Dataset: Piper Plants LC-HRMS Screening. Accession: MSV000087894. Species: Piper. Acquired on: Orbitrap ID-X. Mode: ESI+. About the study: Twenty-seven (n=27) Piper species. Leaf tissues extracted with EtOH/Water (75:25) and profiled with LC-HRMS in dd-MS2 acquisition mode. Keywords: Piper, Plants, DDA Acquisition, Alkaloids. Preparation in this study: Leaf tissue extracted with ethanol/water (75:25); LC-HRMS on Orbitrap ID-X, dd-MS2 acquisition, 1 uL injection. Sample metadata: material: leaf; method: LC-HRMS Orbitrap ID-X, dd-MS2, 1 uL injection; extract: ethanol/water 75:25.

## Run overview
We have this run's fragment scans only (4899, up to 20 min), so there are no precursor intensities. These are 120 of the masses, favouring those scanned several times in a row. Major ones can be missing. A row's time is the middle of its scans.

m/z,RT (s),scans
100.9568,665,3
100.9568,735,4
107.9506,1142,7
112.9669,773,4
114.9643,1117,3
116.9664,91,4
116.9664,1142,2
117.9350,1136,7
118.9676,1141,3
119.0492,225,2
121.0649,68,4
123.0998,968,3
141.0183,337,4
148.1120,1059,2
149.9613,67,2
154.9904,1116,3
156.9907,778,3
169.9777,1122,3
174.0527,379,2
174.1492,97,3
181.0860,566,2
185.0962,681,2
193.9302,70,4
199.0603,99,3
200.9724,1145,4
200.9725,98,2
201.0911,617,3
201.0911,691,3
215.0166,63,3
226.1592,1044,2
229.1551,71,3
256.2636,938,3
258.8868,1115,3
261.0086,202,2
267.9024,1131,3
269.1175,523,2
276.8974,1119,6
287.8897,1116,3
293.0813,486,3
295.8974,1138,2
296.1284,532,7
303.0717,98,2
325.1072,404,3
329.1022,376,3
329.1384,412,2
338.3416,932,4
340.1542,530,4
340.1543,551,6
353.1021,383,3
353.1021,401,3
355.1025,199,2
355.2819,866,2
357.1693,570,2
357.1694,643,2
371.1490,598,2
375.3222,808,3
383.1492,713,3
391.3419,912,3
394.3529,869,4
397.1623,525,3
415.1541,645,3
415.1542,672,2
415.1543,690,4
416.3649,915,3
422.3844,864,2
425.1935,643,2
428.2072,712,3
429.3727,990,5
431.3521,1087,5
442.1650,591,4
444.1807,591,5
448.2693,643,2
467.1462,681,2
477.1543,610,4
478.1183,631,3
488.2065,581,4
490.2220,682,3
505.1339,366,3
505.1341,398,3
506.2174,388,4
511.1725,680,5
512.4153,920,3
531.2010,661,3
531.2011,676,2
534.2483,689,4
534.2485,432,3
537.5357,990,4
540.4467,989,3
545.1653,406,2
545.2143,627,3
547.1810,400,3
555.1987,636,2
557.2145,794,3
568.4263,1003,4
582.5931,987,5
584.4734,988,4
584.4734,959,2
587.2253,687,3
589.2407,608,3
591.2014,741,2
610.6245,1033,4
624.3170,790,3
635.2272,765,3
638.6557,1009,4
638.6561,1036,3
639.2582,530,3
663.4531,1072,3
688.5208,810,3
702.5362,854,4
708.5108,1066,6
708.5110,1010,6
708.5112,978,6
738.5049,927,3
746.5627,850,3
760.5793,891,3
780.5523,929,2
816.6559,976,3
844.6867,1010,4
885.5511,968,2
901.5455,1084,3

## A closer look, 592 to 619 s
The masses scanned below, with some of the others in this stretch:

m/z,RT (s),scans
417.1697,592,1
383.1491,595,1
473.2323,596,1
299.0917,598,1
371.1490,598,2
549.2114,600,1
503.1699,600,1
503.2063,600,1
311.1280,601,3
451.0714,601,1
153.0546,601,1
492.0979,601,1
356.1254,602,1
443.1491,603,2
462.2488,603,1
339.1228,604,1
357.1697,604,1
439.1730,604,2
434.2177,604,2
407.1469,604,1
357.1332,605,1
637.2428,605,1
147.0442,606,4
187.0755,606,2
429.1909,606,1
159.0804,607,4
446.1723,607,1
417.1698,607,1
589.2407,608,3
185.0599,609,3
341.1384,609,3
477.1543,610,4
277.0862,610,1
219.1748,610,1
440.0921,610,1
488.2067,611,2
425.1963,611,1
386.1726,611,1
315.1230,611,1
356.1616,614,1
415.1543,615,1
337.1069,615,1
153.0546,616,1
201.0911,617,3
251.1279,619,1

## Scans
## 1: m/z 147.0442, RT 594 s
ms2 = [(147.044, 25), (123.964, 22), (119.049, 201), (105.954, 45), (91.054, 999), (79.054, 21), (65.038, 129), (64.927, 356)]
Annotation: The ion is C9H7O2+.
Peaks:
  65.038 = C5H5+ loss of C4H2O2
  91.054 = C7H7+ loss of C2O2
  119.049 = C8H7O+ loss of CO
  147.044 = precursor

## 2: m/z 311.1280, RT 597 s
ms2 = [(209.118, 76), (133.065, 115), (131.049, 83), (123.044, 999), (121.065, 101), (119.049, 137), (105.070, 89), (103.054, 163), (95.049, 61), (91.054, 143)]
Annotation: The ion is C19H19O4+.
Peaks:
  91.054 = C7H7+
  95.049 = C6H7O+
  103.054 = C8H7+
  105.070 = C8H9+
  119.049 = C8H7O+ loss of C11H12O3
  121.065 = C8H9O+ loss of C11H10O3
  123.044 = C7H7O2+ loss of C12H12O2
  131.049 = C9H7O+ loss of C10H12O3
  133.065 = C9H9O+ loss of C10H10O3

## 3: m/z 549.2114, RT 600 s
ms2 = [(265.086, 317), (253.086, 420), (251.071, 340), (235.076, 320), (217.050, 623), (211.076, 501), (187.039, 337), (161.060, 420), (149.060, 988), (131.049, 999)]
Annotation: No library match. No confident formula.

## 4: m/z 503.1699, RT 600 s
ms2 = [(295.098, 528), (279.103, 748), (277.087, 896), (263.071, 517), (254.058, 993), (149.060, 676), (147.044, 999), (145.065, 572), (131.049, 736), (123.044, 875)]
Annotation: Ion formula probably C29H27O8+.

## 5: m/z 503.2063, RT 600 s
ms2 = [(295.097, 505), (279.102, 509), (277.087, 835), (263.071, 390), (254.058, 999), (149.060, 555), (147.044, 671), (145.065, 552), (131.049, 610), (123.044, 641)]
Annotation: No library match. No confident formula. By mass alone: 123.044 C7H7O2+.

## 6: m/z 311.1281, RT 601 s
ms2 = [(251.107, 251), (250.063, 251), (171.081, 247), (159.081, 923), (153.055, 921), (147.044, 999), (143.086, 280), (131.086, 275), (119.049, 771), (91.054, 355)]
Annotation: The ion is C19H19O4+.
Peaks:
  91.054 = C7H7+
  119.049 = C8H7O+ loss of C11H12O3
  131.086 = C10H11+ loss of C9H8O4
  143.086 = C11H11+ loss of C8H8O4
  147.044 = C9H7O2+ loss of C10H12O2
  153.055 = C8H9O3+ loss of C11H10O
  159.081 = C11H11O+ loss of C8H8O3
  171.081 = C12H11O+ loss of C7H8O3

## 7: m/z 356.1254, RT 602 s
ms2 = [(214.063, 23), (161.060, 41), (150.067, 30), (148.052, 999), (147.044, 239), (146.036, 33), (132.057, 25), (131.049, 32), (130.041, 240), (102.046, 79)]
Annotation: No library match. Formula candidates: C16H23NO6P+ 0.47.

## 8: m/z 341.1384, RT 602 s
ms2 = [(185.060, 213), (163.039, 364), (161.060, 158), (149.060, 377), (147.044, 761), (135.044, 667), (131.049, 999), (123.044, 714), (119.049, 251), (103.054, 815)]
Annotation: The ion is C20H21O5+.
Peaks:
  103.054 = C8H7+
  119.049 = C8H7O+
  123.044 = C7H7O2+
  131.049 = C9H7O+
  135.044 = C8H7O2+
  147.044 = C9H7O2+ loss of C11H14O3
  149.060 = C9H9O2+ loss of C11H12O3
  161.060 = C10H9O2+ loss of C10H12O3
  163.039 = C9H7O3+ loss of C11H14O2
  185.060 = C12H9O2+ loss of C8H12O3

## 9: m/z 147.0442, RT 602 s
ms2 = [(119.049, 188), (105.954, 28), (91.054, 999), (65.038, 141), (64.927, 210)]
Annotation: The ion is C9H7O2+.
Peaks:
  65.038 = C5H5+ loss of C4H2O2
  91.054 = C7H7+ loss of C2O2
  119.049 = C8H7O+ loss of CO

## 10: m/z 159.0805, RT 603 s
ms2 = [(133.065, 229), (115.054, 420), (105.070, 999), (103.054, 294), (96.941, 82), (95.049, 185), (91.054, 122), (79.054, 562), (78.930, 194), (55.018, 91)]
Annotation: The ion is C11H11O+.
Peaks:
  55.018 = C3H3O+ loss of C8H8
  79.054 = C6H7+ loss of C5H4O
  91.054 = C7H7+ loss of C4H4O
  95.049 = C6H7O+ loss of C5H4
  103.054 = C8H7+ loss of C3H4O
  105.070 = C8H9+ loss of C3H2O
  115.054 = C9H7+ loss of C2H4O
  133.065 = C9H9O+ loss of C2H2

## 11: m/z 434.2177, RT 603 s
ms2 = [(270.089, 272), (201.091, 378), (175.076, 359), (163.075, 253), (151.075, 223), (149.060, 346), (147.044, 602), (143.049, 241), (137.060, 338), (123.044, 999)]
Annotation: Ion C23H32NO7+, likely [M+NH4]+ of C23H28O7; structure open.
Peaks:
  123.044 = C7H7O2+
  137.060 = C8H9O2+
  143.049 = C10H7O+
  147.044 = C9H7O2+
  149.060 = C9H9O2+
  151.075 = C9H11O2+
  163.075 = C10H11O2+
  175.076 = C11H11O2+
  201.091 = C13H13O2+
  270.089 = C16H14O4+•

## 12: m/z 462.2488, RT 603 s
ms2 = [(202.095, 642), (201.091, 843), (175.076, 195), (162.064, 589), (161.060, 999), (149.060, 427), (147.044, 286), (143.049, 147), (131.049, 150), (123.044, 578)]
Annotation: Ion C25H36NO7+, likely [M+NH4]+ of C25H32O7; structure open.
Peaks:
  123.044 = C7H7O2+
  131.049 = C9H7O+
  143.049 = C10H7O+
  147.044 = C9H7O2+
  149.060 = C9H9O2+
  161.060 = C10H9O2+
  175.076 = C11H11O2+
  201.091 = C13H13O2+

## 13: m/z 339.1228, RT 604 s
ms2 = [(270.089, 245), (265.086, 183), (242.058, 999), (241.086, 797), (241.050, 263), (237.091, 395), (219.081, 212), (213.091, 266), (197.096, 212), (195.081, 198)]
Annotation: The ion is C20H19O5+.
Peaks:
  195.081 = C14H11O+ loss of C6H8O4
  197.096 = C14H13O+ loss of C6H6O4
  213.091 = C14H13O2+ loss of C6H6O3
  219.081 = C16H11O+ loss of C4H8O4
  237.091 = C16H13O2+ loss of C4H6O3
  241.086 = C15H13O3+ loss of C5H6O2
  242.058 = C14H10O4+•
  265.086 = C17H13O3+ loss of C3H6O2
  270.089 = C16H14O4+•

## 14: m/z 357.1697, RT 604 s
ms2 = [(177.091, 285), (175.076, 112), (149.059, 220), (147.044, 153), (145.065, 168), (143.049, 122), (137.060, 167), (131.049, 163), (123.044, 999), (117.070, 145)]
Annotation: The ion is C21H25O5+.
Peaks:
  117.070 = C9H9+
  123.044 = C7H7O2+
  131.049 = C9H7O+
  137.060 = C8H9O2+
  143.049 = C10H7O+
  145.065 = C10H9O+
  147.044 = C9H7O2+
  149.059 = C9H9O2+
  175.076 = C11H11O2+ loss of C10H14O3
  177.091 = C11H13O2+ loss of C10H12O3

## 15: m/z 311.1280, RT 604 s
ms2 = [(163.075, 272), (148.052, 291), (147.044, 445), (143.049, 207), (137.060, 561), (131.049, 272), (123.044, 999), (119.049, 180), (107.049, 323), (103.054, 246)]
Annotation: The ion is C19H19O4+.
Peaks:
  103.054 = C8H7+
  107.049 = C7H7O+
  119.049 = C8H7O+ loss of C11H12O3
  123.044 = C7H7O2+ loss of C12H12O2
  131.049 = C9H7O+ loss of C10H12O3
  137.060 = C8H9O2+ loss of C11H10O2
  143.049 = C10H7O+ loss of C9H12O3
  147.044 = C9H7O2+ loss of C10H12O2
  148.052 = C9H8O2+•
  163.075 = C10H11O2+ loss of C9H8O2

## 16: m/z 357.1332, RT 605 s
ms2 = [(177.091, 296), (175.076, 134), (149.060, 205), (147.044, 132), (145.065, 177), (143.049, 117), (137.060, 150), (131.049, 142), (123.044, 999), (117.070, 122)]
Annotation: The ion is C20H21O6+.
Peaks:
  117.070 = C9H9+
  123.044 = C7H7O2+
  131.049 = C9H7O+
  137.060 = C8H9O2+
  143.049 = C10H7O+
  145.065 = C10H9O+
  147.044 = C9H7O2+
  149.060 = C9H9O2+
  175.076 = C11H11O2+ loss of C9H10O4
  177.091 = C11H13O2+ loss of C9H8O4

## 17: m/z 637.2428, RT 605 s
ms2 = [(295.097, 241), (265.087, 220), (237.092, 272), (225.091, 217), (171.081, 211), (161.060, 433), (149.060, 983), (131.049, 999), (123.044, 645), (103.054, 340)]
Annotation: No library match. No confident formula. By mass alone: 123.044 C7H7O2+, 103.054 C8H7+.

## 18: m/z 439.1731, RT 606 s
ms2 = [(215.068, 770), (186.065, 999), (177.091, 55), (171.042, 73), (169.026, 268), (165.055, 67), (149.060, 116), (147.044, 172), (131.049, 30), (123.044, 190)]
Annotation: Comes out with scan 11, and together they fit one molecule, C23H28O7, as [M+NH4]+ there and [M+Na]+ here. The ion is then C23H28NaO7+.
Peaks:
  123.044 = C7H7O2+
  147.044 = C9H7O2+
  149.060 = C9H9O2+
  165.055 = C9H9O3+
  169.026 = C9H6NaO2+
  171.042 = C9H8NaO2+
  177.091 = C11H13O2+
  186.065 = C10H11NaO2+•
  215.068 = C11H12NaO3+

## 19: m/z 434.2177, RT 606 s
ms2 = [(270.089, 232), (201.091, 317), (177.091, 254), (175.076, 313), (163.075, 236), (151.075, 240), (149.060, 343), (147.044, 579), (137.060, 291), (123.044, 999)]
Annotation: Ion C23H32NO7+, likely [M+NH4]+ of C23H28O7; structure open.
Peaks:
  123.044 = C7H7O2+
  137.060 = C8H9O2+
  147.044 = C9H7O2+
  149.060 = C9H9O2+
  151.075 = C9H11O2+
  163.075 = C10H11O2+
  175.076 = C11H11O2+
  177.091 = C11H13O2+
  201.091 = C13H13O2+
  270.089 = C16H14O4+•

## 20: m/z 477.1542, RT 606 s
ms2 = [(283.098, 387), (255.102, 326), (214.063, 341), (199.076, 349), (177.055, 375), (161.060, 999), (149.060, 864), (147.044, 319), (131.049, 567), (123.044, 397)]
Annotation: Ion C27H25O8+, likely [M+H]+ of C27H24O8; structure open.
Peaks:
  123.044 = C7H7O2+
  131.049 = C9H7O+
  147.044 = C9H7O2+
  149.060 = C9H9O2+
  161.060 = C10H9O2+
  177.055 = C10H9O3+
  199.076 = C13H11O2+
  214.063 = C13H10O3+•

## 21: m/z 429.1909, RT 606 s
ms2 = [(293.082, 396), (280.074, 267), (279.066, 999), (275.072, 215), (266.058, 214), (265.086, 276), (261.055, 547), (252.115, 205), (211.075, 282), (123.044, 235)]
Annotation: Ion formula probably C24H29O7+.

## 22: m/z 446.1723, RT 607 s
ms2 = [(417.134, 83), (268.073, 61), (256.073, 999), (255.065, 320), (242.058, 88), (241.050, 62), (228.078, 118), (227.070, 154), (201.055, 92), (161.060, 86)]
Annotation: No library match. Formula candidates: C23H29NO6P+ 0.16.

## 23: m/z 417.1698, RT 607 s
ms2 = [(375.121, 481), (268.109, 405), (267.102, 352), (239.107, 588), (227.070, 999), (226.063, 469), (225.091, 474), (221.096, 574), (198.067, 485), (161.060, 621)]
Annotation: Ion C26H25O5+, likely [M+H]+ of C26H24O5; structure open.
Peaks:
  161.060 = C10H9O2+
  198.067 = C13H10O2+•
  221.096 = C16H13O+ loss of C10H12O4
  225.091 = C15H13O2+ loss of C11H12O3
  226.063 = C14H10O3+•
  227.070 = C14H11O3+ loss of C12H14O2
  239.107 = C16H15O2+ loss of C10H10O3
  267.102 = C17H15O3+ loss of C9H10O2
  268.109 = C17H16O3+•
  375.121 = C23H19O5+ loss of C3H6

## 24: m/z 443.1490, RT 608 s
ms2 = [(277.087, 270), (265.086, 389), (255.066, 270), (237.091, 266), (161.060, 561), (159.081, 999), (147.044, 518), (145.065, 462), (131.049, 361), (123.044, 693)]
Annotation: Ion C27H23O6+, likely [M+H]+ of C27H22O6; structure open.
Peaks:
  123.044 = C7H7O2+
  131.049 = C9H7O+
  145.065 = C10H9O+
  147.044 = C9H7O2+
  159.081 = C11H11O+
  161.060 = C10H9O2+
  237.091 = C16H13O2+
  265.086 = C17H13O3+ loss of C10H10O3
Chance of each structure for C27H22O6 [M+H]+:
  0.15 Mulberrofuran H, CC12C=C(c3c(O)cc(-c4cc5ccc(O)cc5o4)cc3O)CC(C1)c1ccc(O)cc1O2
  0.85 other

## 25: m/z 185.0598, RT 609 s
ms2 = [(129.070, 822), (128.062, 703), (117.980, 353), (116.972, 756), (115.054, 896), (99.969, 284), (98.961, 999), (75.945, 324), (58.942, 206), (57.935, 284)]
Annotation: Ion formula probably C12H9O2+. Much of the strong signal is not assigned to this ion.

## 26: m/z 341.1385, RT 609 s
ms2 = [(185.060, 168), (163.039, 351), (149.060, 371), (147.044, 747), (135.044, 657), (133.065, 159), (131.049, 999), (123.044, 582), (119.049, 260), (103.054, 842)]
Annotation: The ion is C20H21O5+.
Peaks:
  103.054 = C8H7+
  119.049 = C8H7O+
  123.044 = C7H7O2+
  131.049 = C9H7O+
  133.065 = C9H9O+
  135.044 = C8H7O2+
  147.044 = C9H7O2+ loss of C11H14O3
  149.060 = C9H9O2+ loss of C11H12O3
  163.039 = C9H7O3+ loss of C11H14O2
  185.060 = C12H9O2+ loss of C8H12O3

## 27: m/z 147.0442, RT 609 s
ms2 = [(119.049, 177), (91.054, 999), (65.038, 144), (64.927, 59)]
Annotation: The ion is C9H7O2+.
Peaks:
  65.038 = C5H5+ loss of C4H2O2
  91.054 = C7H7+ loss of C2O2
  119.049 = C8H7O+ loss of CO

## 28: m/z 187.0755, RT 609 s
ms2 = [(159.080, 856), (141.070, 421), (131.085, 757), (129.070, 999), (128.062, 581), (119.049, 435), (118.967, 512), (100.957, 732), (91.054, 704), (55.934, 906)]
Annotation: The ion is C12H11O2+.
Peaks:
  91.054 = C7H7+ loss of C5H4O2
  119.049 = C8H7O+ loss of C4H4O
  128.062 = C10H8+•
  129.070 = C10H9+ loss of C2H2O2
  131.085 = C10H11+ loss of C2O2
  141.070 = C11H9+ loss of CH2O2
  159.080 = C11H11O+ loss of CO

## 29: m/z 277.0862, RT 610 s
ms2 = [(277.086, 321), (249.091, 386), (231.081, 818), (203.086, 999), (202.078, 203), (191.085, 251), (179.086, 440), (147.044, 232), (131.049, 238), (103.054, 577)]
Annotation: The ion is C18H13O3+.
Peaks:
  103.054 = C8H7+ loss of C10H6O3
  131.049 = C9H7O+ loss of C9H6O2
  147.044 = C9H7O2+ loss of C9H6O
  179.086 = C14H11+ loss of C4H2O3
  191.085 = C15H11+ loss of C3H2O3
  202.078 = C16H10+•
  203.086 = C16H11+ loss of C2H2O3
  231.081 = C17H11O+ loss of CH2O2
  249.091 = C17H13O2+ loss of CO
  277.086 = precursor

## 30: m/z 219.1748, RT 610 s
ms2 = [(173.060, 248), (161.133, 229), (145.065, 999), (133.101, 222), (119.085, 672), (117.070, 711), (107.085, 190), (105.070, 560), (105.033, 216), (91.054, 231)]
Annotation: The ion is C15H23O+.
Peaks:
  91.054 = C7H7+ loss of C8H16O
  105.033 = C7H5O+ loss of C8H18
  105.070 = C8H9+ loss of C7H14O
  107.085 = C8H11+ loss of C7H12O
  117.070 = C9H9+ loss of C6H14O
  119.085 = C9H11+ loss of C6H12O
  133.101 = C10H13+ loss of C5H10O
  161.133 = C12H17+ loss of C3H6O

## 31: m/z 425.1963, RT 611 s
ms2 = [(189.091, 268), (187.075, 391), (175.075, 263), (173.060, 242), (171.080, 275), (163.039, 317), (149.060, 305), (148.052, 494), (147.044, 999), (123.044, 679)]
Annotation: The ion is C25H29O6+.
Peaks:
  123.044 = C7H7O2+
  147.044 = C9H7O2+
  148.052 = C9H8O2+•
  149.060 = C9H9O2+
  163.039 = C9H7O3+
  171.080 = C12H11O+
  173.060 = C11H9O2+
  175.075 = C11H11O2+
  187.075 = C12H11O2+
  189.091 = C12H13O2+

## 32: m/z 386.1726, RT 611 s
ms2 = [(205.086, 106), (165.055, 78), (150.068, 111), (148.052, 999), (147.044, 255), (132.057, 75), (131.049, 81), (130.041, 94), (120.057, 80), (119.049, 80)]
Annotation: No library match. Formula candidates: C18H29NO6P+ 0.19.

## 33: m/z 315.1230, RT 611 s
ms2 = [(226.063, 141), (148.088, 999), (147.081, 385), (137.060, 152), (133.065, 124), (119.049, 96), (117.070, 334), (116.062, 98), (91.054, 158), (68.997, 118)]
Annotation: Ion C18H19O5+, likely [M+H]+ of C18H18O5; structure open.
Peaks:
  68.997 = C3HO2+
  91.054 = C7H7+
  117.070 = C9H9+ loss of C9H10O5
  119.049 = C8H7O+ loss of C10H12O4
  133.065 = C9H9O+ loss of C9H10O4
  137.060 = C8H9O2+ loss of C10H10O3
  147.081 = C10H11O+ loss of C8H8O4
  148.088 = C10H12O+•
  226.063 = C14H10O3+•

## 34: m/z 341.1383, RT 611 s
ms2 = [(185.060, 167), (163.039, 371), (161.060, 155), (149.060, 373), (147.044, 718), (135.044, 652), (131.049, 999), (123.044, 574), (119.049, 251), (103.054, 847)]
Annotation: The ion is C20H21O5+.
Peaks:
  103.054 = C8H7+
  119.049 = C8H7O+
  123.044 = C7H7O2+
  131.049 = C9H7O+
  135.044 = C8H7O2+
  147.044 = C9H7O2+ loss of C11H14O3
  149.060 = C9H9O2+ loss of C11H12O3
  161.060 = C10H9O2+ loss of C10H12O3
  163.039 = C9H7O3+ loss of C11H14O2
  185.060 = C12H9O2+ loss of C8H12O3

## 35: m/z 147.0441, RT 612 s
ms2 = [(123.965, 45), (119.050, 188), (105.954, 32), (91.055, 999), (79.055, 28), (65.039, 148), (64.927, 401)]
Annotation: The ion is C9H7O2+.
Peaks:
  65.039 = C5H5+ loss of C4H2O2
  91.055 = C7H7+ loss of C2O2
  119.050 = C8H7O+ loss of CO

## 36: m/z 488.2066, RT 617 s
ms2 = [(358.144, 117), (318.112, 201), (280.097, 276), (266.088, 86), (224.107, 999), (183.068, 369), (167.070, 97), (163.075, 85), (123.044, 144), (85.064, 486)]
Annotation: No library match. Formula candidates: C29H30NO6+ 0.79; C21H34N3O8S+ 0.09. If right, neutral C29H29NO6, [M+H]+. Under C29H30NO6+: assigned product ions: 358.144 C23H20NO3+, 318.112 C20H16NO3+, 280.097 C17H14NO3+, 224.107 C15H14NO+, 167.070 C9H11O3+, 163.075 C10H11O2+, 123.044 C7H7O2+, 85.064 C5H9O+.

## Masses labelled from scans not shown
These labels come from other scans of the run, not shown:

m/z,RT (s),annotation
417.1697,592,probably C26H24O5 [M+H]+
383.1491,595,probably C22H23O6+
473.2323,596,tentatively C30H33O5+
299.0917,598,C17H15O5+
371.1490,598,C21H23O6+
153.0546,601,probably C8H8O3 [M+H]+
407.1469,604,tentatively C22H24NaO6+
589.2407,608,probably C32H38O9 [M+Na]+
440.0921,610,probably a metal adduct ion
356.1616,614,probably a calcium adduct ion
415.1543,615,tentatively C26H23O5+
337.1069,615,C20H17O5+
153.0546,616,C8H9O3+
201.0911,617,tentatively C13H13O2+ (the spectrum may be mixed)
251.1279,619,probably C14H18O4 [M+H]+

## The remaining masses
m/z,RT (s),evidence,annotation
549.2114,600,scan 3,unlabelled
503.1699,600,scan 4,tentatively C29H27O8+
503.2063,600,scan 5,unlabelled
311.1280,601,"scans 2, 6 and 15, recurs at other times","C19H19O4+ (perhaps background, or a peak's tail)"
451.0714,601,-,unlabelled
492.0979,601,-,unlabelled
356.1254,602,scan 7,unlabelled
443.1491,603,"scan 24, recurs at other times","probably C27H22O6 [M+H]+ (perhaps background, or a peak's tail)"
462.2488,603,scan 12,probably C25H32O7 [M+NH4]+
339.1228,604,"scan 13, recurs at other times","C20H19O5+ (perhaps background, or a peak's tail)"
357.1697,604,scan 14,C21H25O5+
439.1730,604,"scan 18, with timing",probably [M+Na]+ of the molecule that gives 434.2177 (C23H28O7)
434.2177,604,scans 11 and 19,probably C23H28O7 [M+NH4]+
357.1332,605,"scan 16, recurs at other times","C20H21O6+ (perhaps background, or a peak's tail)"
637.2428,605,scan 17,unlabelled
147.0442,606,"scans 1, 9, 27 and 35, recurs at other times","C9H7O2+ (perhaps background, or a peak's tail)"
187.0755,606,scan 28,C12H11O2+
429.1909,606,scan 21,tentatively C24H29O7+
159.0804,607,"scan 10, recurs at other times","C11H11O+ (perhaps background, or a peak's tail)"
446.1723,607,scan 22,unlabelled
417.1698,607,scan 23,probably C26H24O5 [M+H]+
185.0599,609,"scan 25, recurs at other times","tentatively C12H9O2+ (the spectrum may be mixed) (perhaps background, or a peak's tail)"
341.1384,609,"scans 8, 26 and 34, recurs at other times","C20H21O5+ (perhaps background, or a peak's tail)"
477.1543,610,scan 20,probably C27H24O8 [M+H]+
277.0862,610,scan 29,C18H13O3+
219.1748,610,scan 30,C15H23O+
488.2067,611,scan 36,unlabelled
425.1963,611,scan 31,C25H29O6+
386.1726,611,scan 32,unlabelled
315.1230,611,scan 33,probably C18H18O5 [M+H]+

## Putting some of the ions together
- At 604 s, 2 masses probably come from one molecule, C23H28O7: 434.2177 [M+NH4]+ and 439.1730 [M+Na]+.